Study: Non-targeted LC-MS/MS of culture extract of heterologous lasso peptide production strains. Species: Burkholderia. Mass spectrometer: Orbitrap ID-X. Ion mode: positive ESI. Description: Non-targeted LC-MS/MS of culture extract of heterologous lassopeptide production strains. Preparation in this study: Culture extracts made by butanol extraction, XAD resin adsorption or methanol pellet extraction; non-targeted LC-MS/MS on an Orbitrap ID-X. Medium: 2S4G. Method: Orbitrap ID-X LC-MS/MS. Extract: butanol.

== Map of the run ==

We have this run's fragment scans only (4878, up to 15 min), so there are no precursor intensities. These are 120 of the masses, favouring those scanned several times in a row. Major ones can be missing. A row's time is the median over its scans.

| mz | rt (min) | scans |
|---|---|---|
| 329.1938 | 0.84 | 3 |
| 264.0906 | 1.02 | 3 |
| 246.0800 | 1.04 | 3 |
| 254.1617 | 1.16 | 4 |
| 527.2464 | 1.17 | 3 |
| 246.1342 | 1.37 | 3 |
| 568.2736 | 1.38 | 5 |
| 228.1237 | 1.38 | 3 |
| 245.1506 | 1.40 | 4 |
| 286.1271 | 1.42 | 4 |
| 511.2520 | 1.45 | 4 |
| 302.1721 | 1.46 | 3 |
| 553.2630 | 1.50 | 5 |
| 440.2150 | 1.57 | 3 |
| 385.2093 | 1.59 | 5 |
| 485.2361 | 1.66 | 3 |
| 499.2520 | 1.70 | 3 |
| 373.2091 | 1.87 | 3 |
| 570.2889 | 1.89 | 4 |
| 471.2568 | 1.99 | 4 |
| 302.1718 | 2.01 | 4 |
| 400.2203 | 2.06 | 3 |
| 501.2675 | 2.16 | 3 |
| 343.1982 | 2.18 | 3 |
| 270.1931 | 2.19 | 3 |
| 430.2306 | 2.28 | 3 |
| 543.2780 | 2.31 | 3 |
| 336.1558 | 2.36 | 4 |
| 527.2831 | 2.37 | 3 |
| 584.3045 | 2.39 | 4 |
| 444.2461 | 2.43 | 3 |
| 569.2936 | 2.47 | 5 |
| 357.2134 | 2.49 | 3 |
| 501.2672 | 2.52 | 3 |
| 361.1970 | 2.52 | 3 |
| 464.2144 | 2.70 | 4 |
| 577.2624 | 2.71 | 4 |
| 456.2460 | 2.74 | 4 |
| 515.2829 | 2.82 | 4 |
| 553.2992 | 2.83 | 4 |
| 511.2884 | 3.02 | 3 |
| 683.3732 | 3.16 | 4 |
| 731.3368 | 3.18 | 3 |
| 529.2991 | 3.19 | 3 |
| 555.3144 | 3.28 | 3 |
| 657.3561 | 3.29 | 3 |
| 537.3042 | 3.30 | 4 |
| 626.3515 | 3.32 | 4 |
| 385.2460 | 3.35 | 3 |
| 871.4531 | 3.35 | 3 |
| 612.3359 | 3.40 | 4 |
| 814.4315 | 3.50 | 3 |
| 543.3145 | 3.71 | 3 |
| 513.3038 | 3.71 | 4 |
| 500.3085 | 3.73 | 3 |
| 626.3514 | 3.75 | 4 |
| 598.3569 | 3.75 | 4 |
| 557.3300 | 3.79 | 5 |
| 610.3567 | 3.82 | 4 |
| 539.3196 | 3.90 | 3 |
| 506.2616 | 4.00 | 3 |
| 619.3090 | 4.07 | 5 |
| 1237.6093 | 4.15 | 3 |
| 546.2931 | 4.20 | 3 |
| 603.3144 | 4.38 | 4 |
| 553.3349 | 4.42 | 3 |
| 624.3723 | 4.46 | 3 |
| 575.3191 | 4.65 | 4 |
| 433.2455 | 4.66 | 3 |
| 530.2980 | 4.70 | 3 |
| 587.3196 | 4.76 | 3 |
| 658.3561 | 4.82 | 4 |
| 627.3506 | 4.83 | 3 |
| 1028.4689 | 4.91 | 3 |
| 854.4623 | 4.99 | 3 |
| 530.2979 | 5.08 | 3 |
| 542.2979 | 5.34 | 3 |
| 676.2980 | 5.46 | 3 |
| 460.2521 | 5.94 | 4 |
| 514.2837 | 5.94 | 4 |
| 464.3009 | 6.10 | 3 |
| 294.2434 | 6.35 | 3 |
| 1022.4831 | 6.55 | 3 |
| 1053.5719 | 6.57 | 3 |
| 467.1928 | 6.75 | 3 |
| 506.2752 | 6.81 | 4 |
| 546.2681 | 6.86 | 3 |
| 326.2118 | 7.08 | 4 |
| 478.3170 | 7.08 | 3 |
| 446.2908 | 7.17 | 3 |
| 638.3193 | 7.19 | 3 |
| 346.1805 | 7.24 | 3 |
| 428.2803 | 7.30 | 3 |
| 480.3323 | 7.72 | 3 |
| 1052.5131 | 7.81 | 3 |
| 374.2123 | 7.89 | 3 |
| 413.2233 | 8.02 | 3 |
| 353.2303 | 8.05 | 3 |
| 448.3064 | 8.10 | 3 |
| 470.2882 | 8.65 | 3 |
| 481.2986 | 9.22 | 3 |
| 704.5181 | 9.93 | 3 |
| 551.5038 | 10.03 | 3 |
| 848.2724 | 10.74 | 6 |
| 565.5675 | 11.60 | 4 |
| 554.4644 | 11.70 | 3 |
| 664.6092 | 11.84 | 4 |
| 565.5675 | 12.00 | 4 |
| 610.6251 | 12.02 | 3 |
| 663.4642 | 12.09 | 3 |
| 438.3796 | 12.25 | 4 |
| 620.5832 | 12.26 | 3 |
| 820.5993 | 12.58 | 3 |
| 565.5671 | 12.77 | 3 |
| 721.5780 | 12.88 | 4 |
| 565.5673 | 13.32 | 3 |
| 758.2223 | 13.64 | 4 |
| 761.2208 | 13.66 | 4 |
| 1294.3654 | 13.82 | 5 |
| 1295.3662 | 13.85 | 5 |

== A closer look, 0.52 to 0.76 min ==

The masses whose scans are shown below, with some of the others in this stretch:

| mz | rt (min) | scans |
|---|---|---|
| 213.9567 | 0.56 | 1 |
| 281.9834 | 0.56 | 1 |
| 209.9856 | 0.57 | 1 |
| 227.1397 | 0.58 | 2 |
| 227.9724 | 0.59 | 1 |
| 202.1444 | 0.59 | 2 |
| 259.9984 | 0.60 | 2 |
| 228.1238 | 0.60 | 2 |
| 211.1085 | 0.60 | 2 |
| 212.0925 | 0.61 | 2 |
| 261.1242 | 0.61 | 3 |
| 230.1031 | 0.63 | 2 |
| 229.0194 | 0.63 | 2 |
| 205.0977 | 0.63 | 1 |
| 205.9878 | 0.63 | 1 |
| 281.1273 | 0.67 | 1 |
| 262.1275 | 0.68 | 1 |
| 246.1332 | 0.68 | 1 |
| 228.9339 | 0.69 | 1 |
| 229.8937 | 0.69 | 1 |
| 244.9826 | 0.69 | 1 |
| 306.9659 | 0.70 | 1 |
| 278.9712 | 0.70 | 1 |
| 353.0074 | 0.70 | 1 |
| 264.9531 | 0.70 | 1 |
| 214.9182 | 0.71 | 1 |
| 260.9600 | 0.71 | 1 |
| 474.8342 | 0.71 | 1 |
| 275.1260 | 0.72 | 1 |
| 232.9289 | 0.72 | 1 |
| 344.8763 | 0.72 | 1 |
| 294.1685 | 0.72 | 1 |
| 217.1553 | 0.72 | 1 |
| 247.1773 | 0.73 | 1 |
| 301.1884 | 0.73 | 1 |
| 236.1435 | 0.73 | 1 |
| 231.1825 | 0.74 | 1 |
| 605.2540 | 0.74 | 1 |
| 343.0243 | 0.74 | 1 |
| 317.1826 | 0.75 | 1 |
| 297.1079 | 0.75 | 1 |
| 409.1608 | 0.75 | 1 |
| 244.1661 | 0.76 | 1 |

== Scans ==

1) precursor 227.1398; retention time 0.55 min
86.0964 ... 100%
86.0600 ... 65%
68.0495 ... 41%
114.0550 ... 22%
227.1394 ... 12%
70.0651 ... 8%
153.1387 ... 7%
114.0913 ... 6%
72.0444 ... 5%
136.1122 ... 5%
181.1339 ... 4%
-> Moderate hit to cyclo(L-Leu-L-4-Hyp), CC(C)CC1NC(=O)C2CC(O)CN2C1=O; C11H18N2O3 as [M+H]+. The formula is firmer than the structure. Compound class: Organic acids and derivatives / Carboxylic acids and derivatives.
Peak formulas, by exact mass: 68.0495 C4H6N+; 70.0651 C4H8N+; 72.0444 C3H6NO+; 86.0600 C4H8NO+; 86.0964 C5H12N+; 114.0550 C5H8NO2+; 114.0913 C6H12NO+; 136.1122 C9H14N+ loss of C2H5NO3; 153.1387 C9H17N2+ loss of C2H2O3; 181.1339 C10H17N2O+ loss of CH2O2; 227.1394 C11H19N2O3+ (precursor)

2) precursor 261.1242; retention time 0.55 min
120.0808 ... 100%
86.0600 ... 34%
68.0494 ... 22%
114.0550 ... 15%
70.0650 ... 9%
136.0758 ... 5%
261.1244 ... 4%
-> Likely formula C14H16N2O3 ([M+H]+, ion C14H17N2O3+). (p = 0.93). Likely class: Carboxylic acids and derivatives.
Peak formulas, by exact mass: 68.0494 C4H6N+; 70.0650 C4H8N+; 86.0600 C4H8NO+; 114.0550 C5H8NO2+; 120.0808 C8H10N+; 136.0758 C8H10NO+; 261.1244 C14H17N2O3+ (precursor)

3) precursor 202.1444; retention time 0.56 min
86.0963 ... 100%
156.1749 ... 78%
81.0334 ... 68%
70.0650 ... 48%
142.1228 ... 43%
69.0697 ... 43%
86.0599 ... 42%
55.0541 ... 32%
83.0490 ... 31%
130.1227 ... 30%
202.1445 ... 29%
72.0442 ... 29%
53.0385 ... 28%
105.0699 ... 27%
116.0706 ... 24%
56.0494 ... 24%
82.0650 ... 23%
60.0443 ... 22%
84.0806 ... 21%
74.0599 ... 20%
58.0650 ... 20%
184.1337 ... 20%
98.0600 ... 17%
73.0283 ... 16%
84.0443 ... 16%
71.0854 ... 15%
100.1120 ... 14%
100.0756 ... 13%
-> Ion formula probably C10H20NO3+. (p = 0.78).
Peak formulas, by exact mass: 53.0385 C4H5+; 55.0541 C4H7+; 56.0494 C3H6N+; 58.0650 C3H8N+; 60.0443 C2H6NO+; 69.0697 C5H9+; 70.0650 C4H8N+; 71.0854 C5H11+; 72.0442 C3H6NO+; 73.0283 C3H5O2+; 74.0599 C3H8NO+; 81.0334 C5H5O+; 82.0650 C5H8N+; 83.0490 C5H7O+; 84.0443 C4H6NO+; 84.0806 C5H10N+; 86.0599 C4H8NO+; 86.0963 C5H12N+; 98.0600 C5H8NO+; 100.0756 C5H10NO+; 100.1120 C6H14N+; 105.0699 C8H9+; 116.0706 C5H10NO2+ loss of C5H10O; 130.1227 C7H16NO+ loss of C3H4O2; 142.1228 C8H16NO+ loss of C2H4O2; 184.1337 C10H18NO2+ loss of H2O; 202.1445 C10H20NO3+ (precursor)

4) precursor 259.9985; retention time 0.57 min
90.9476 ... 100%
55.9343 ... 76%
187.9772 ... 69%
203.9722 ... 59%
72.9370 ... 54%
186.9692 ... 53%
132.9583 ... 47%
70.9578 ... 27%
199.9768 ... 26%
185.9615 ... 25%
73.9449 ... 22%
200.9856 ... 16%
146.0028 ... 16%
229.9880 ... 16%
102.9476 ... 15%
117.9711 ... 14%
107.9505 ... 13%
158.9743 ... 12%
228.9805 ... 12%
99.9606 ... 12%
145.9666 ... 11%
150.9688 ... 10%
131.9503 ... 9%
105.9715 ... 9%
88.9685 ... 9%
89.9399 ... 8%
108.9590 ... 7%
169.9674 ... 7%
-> Likely inorganic or metal-containing ion. (p = 0.80)

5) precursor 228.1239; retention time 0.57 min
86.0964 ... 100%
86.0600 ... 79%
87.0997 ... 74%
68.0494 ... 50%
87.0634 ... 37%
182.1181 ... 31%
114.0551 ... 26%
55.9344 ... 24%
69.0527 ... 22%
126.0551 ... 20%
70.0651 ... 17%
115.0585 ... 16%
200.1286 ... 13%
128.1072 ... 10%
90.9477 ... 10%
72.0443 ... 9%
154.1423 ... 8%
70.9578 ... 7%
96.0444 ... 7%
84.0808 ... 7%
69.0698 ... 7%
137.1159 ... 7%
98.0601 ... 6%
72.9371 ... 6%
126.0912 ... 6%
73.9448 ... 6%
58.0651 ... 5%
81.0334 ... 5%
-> Ion formula probably C11H18NO4+. (p = 0.77).
Peak formulas, by exact mass: 58.0651 C3H8N+; 68.0494 C4H6N+; 69.0698 C5H9+; 70.0651 C4H8N+; 72.0443 C3H6NO+; 81.0334 C5H5O+; 84.0808 C5H10N+; 86.0600 C4H8NO+; 86.0964 C5H12N+; 96.0444 C5H6NO+; 98.0601 C5H8NO+; 114.0551 C5H8NO2+; 126.0551 C6H8NO2+; 126.0912 C7H12NO+; 128.1072 C7H14NO+; 182.1181 C10H16NO2+ loss of CH2O2; 200.1286 C10H18NO3+ loss of CO

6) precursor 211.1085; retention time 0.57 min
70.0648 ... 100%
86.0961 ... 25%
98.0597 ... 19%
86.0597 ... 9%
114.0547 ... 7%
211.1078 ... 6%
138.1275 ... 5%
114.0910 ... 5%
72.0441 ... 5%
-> Likely formula C10H14N2O3 ([M+H]+, ion C10H15N2O3+). (p = 0.98). Likely class: Carboxylic acids and derivatives.
Structure candidates for C10H14N2O3 [M+H]+, most likely first: Cyclic-Pro-hyp, O=C1C2CC(O)CN2C(=O)C2CCCN12 0.35; not listed 0.65
Peak formulas, by exact mass: 70.0648 C4H8N+; 72.0441 C3H6NO+; 86.0597 C4H8NO+; 86.0961 C5H12N+; 98.0597 C5H8NO+; 114.0547 C5H8NO2+ loss of C5H7NO; 114.0910 C6H12NO+ loss of C4H3NO2; 211.1078 C10H15N2O3+ (precursor)

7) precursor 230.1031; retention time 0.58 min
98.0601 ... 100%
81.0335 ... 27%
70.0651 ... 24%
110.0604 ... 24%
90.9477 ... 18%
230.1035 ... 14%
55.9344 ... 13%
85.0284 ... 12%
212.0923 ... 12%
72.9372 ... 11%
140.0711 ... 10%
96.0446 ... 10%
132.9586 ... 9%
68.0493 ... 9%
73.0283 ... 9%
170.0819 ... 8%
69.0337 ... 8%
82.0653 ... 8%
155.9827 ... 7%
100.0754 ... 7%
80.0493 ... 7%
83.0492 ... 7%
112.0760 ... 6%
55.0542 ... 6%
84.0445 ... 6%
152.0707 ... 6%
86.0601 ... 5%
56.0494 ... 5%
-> Ion formula probably C10H16NO5+. (p = 0.82).
Peak formulas, by exact mass: 55.0542 C4H7+; 56.0494 C3H6N+; 68.0493 C4H6N+; 69.0337 C4H5O+; 70.0651 C4H8N+; 73.0283 C3H5O2+; 80.0493 C5H6N+; 81.0335 C5H5O+; 82.0653 C5H8N+; 83.0492 C5H7O+; 84.0445 C4H6NO+; 85.0284 C4H5O2+; 86.0601 C4H8NO+; 96.0446 C5H6NO+; 98.0601 C5H8NO+; 100.0754 C5H10NO+; 110.0604 C6H8NO+; 112.0760 C6H10NO+; 140.0711 C7H10NO2+ loss of C3H6O3; 152.0707 C8H10NO2+ loss of C2H6O3; 170.0819 C8H12NO3+ loss of C2H4O2; 212.0923 C10H14NO4+ loss of H2O; 230.1035 C10H16NO5+ (precursor)

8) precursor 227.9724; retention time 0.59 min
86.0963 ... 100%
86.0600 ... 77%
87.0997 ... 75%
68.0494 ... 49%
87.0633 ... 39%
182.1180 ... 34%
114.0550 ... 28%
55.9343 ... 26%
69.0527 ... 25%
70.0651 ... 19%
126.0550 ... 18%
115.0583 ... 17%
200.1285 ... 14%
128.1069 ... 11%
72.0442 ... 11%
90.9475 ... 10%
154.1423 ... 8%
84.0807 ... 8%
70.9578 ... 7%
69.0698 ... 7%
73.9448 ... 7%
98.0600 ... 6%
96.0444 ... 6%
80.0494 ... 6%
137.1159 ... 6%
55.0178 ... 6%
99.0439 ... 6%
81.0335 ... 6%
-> Likely inorganic or metal-containing ion. A better scan would help confirm this. (p = 0.78)

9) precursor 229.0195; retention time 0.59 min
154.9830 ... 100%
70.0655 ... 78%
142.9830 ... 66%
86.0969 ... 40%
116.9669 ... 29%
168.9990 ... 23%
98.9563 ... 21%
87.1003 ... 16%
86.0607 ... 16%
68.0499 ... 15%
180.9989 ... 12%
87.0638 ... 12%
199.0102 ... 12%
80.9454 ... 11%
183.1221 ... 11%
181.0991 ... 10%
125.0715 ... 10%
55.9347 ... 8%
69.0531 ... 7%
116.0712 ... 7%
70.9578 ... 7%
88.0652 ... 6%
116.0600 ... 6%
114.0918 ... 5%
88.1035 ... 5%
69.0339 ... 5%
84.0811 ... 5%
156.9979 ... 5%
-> Formula candidates: C8H10N2O2PS+ 0.11. Mass differences fit C2H4O2 to 168.9990.

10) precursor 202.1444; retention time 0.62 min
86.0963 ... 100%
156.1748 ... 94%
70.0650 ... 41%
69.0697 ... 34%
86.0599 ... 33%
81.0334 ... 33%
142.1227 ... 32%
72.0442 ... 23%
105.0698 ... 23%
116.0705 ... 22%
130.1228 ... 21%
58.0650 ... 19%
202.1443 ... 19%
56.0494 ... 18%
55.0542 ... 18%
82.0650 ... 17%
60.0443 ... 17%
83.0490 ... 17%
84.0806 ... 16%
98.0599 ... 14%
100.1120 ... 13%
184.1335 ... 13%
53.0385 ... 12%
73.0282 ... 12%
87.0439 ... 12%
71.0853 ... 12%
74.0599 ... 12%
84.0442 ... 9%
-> Ion formula probably C10H20NO3+. (p = 0.78).
Peak formulas, by exact mass: 53.0385 C4H5+; 55.0542 C4H7+; 56.0494 C3H6N+; 58.0650 C3H8N+; 60.0443 C2H6NO+; 69.0697 C5H9+; 70.0650 C4H8N+; 71.0853 C5H11+; 72.0442 C3H6NO+; 73.0282 C3H5O2+; 74.0599 C3H8NO+; 81.0334 C5H5O+; 82.0650 C5H8N+; 83.0490 C5H7O+; 84.0442 C4H6NO+; 84.0806 C5H10N+; 86.0599 C4H8NO+; 86.0963 C5H12N+; 87.0439 C4H7O2+; 98.0599 C5H8NO+; 100.1120 C6H14N+; 105.0698 C8H9+; 116.0705 C5H10NO2+ loss of C5H10O; 130.1228 C7H16NO+ loss of C3H4O2; 142.1227 C8H16NO+ loss of C2H4O2; 184.1335 C10H18NO2+ loss of H2O; 202.1443 C10H20NO3+ (precursor)

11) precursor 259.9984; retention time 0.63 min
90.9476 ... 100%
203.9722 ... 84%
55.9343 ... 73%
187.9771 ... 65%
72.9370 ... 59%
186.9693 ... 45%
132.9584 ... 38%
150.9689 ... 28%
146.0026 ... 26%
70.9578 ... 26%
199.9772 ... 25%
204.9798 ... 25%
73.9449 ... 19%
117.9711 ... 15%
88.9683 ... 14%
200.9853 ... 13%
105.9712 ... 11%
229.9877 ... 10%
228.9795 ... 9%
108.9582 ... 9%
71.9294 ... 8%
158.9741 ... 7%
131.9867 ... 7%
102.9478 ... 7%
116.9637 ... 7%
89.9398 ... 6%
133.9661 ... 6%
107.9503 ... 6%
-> Likely inorganic or metal-containing ion. (p = 0.80)

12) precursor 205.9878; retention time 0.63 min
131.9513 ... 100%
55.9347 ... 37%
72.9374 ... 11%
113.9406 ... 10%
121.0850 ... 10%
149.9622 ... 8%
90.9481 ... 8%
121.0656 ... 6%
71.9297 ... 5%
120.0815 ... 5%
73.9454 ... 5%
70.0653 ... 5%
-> Likely inorganic or metal-containing ion. (p = 0.80)

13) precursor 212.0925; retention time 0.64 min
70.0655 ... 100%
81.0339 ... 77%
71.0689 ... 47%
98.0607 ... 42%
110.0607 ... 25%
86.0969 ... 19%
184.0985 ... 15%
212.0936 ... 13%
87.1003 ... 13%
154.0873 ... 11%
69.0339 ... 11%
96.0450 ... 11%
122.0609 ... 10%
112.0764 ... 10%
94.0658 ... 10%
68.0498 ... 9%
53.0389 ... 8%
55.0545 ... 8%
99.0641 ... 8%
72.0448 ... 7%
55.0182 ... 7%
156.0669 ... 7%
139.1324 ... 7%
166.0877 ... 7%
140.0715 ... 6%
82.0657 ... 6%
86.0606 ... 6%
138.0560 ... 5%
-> Composition C10H14NO4+; not identified further. (p = 0.99).
Peak formulas, by exact mass: 53.0389 C4H5+; 55.0182 C3H3O+; 55.0545 C4H7+; 68.0498 C4H6N+; 69.0339 C4H5O+; 70.0655 C4H8N+; 72.0448 C3H6NO+; 81.0339 C5H5O+; 82.0657 C5H8N+; 86.0606 C4H8NO+; 94.0658 C6H8N+; 96.0450 C5H6NO+; 98.0607 C5H8NO+; 110.0607 C6H8NO+; 112.0764 C6H10NO+; 122.0609 C7H8NO+ loss of C3H6O3; 138.0560 C7H8NO2+ loss of C3H6O2; 140.0715 C7H10NO2+ loss of C3H4O2; 154.0873 C8H12NO2+ loss of C2H2O2; 212.0936 C10H14NO4+ (precursor)

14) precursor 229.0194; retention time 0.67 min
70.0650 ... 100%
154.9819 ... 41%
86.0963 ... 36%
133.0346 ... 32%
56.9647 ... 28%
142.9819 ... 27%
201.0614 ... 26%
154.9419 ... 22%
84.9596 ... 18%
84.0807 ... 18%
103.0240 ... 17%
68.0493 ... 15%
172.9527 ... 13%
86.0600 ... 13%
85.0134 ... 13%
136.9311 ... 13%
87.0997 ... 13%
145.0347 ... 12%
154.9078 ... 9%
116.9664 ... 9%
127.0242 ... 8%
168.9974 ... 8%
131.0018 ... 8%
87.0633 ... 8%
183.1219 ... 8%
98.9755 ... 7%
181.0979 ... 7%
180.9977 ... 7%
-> No confident match or formula.

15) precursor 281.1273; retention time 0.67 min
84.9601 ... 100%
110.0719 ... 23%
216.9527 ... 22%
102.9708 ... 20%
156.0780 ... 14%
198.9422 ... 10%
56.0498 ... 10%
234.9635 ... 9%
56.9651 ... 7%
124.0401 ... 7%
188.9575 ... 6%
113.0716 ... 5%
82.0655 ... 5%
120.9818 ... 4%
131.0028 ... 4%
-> Low-mass fragments fit 113.0716 C5H9N2O+, 82.0655 C5H8N+, 56.0498 C3H6N+.

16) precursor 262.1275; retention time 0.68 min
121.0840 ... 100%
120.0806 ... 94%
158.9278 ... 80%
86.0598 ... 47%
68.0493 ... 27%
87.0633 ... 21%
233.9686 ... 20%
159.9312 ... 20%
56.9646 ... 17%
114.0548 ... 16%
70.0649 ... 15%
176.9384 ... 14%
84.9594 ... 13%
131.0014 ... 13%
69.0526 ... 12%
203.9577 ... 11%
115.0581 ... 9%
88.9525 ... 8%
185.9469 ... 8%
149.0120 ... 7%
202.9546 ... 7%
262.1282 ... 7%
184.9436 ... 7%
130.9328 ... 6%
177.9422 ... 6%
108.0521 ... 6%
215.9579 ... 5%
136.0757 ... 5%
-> Low-mass fragments fit 136.0757 C8H10NO+, 120.0806 C8H10N+, 114.0548 C5H8NO2+, 86.0598 C4H8NO+, 70.0649 C4H8N+, 68.0493 C4H6N+. Often a marker: 120.0806 (phenylalanine immonium), 70.0649 (proline immonium); isomers are possible.

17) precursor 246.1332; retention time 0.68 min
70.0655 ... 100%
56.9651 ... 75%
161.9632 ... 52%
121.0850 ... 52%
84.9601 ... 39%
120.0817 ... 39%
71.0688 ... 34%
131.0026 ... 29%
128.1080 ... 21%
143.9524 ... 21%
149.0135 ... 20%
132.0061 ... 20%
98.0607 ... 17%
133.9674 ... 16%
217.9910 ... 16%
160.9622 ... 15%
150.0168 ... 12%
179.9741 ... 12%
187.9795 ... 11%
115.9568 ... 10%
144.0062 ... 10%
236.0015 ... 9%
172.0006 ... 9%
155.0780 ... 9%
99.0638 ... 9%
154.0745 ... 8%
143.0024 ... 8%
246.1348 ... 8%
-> Low-mass fragments fit 98.0607 C5H8NO+, 70.0655 C4H8N+. Often a marker: 70.0655 (proline immonium); isomers are possible.

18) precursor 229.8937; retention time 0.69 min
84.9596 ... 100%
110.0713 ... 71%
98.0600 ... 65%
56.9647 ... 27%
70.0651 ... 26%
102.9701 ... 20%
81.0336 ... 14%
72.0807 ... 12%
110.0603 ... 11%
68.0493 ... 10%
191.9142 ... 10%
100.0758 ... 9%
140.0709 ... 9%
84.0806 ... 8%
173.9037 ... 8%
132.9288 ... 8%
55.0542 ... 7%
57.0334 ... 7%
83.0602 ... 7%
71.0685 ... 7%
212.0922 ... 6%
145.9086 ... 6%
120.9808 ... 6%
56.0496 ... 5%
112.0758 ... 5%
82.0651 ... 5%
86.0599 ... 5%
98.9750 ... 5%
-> No annotation.

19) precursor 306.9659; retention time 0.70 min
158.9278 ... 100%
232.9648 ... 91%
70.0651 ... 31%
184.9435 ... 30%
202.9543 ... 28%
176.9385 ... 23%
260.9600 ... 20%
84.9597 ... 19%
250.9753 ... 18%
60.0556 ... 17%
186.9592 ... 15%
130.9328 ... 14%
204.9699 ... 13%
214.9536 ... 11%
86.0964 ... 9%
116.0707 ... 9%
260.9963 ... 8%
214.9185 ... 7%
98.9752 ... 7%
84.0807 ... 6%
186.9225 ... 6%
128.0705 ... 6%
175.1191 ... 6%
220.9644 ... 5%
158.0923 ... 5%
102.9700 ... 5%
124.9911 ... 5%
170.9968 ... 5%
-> Likely inorganic or metal-containing ion. (p = 0.65)

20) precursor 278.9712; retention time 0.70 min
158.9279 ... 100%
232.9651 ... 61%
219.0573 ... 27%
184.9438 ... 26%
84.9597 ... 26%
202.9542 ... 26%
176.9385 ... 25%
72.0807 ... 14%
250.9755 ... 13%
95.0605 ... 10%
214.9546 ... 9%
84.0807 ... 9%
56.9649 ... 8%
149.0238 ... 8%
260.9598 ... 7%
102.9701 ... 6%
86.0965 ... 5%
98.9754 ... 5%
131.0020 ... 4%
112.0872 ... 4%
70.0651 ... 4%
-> Likely inorganic or metal-containing ion. (p = 0.80)

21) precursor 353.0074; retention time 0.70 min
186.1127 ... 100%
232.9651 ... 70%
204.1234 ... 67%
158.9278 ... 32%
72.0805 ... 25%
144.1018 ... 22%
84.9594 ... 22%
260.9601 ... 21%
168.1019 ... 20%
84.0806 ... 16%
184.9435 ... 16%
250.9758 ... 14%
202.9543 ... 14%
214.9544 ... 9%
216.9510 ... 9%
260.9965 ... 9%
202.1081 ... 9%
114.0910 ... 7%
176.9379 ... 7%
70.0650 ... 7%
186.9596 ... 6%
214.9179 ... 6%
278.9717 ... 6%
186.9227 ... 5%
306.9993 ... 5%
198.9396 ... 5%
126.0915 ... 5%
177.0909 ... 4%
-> Likely inorganic or metal-containing ion. (p = 0.80)

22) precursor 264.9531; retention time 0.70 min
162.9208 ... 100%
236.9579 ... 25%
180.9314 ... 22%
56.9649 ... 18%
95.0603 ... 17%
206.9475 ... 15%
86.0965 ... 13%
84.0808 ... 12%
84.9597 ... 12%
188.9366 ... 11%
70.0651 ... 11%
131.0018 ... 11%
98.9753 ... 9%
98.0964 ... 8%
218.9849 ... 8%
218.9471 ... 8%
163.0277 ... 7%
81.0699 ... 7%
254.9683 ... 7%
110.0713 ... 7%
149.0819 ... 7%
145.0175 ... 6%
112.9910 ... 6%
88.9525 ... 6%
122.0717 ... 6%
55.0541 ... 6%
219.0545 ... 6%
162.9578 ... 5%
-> Mass differences fit CO to 236.9579. Low-mass fragments fit 55.0541 C4H7+.

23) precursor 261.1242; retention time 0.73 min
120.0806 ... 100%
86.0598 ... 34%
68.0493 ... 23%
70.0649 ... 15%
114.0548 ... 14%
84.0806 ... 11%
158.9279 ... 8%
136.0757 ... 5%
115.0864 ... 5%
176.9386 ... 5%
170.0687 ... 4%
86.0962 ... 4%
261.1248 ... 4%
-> Likely formula C14H16N2O3 ([M+H]+, ion C14H17N2O3+). (p = 0.90). Likely class: Carboxylic acids and derivatives.
Peak formulas, by exact mass: 68.0493 C4H6N+; 70.0649 C4H8N+; 84.0806 C5H10N+; 86.0598 C4H8NO+; 86.0962 C5H12N+; 114.0548 C5H8NO2+; 115.0864 C5H11N2O+; 120.0806 C8H10N+; 136.0757 C8H10NO+; 261.1248 C14H17N2O3+ (precursor)

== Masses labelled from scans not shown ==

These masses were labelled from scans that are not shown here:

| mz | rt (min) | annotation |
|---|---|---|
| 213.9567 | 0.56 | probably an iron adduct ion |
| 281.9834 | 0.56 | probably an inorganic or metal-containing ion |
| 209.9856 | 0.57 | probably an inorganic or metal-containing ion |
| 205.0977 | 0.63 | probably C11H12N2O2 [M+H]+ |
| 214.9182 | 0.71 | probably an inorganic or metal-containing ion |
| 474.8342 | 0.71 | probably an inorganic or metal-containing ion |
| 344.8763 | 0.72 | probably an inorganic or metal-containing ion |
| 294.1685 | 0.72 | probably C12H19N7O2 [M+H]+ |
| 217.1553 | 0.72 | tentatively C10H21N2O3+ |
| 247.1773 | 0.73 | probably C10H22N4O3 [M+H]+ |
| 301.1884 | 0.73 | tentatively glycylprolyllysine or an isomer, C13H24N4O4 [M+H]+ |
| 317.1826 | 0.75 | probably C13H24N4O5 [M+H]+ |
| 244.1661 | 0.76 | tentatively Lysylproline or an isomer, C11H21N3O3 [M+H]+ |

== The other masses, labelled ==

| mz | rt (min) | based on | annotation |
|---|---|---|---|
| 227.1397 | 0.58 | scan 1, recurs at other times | tentatively cyclo(L-Leu-L-4-Hyp) or an isomer, C11H18N2O3 [M+H]+ (perhaps background, or a peak's tail) |
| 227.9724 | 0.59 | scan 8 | probably an inorganic or metal-containing ion |
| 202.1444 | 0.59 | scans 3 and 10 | tentatively C10H20NO3+ |
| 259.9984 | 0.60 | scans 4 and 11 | probably an inorganic or metal-containing ion |
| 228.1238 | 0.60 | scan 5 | tentatively C11H18NO4+ |
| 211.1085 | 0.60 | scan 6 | probably C10H14N2O3 [M+H]+ |
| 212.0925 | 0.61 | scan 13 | C10H14NO4+ |
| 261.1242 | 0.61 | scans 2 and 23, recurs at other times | probably C14H16N2O3 [M+H]+ (perhaps background, or a peak's tail) |
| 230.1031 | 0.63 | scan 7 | tentatively C10H16NO5+ |
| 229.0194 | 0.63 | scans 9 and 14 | no label |
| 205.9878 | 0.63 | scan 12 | probably an inorganic or metal-containing ion |
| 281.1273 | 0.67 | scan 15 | no label |
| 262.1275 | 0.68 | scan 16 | no label |
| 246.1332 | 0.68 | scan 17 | no label |
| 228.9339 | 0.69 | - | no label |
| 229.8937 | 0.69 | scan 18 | no label |
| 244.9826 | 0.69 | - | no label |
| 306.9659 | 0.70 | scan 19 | probably an inorganic or metal-containing ion |
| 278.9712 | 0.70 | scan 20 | probably an inorganic or metal-containing ion |
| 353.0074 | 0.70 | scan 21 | probably an inorganic or metal-containing ion |
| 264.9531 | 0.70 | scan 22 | no label |
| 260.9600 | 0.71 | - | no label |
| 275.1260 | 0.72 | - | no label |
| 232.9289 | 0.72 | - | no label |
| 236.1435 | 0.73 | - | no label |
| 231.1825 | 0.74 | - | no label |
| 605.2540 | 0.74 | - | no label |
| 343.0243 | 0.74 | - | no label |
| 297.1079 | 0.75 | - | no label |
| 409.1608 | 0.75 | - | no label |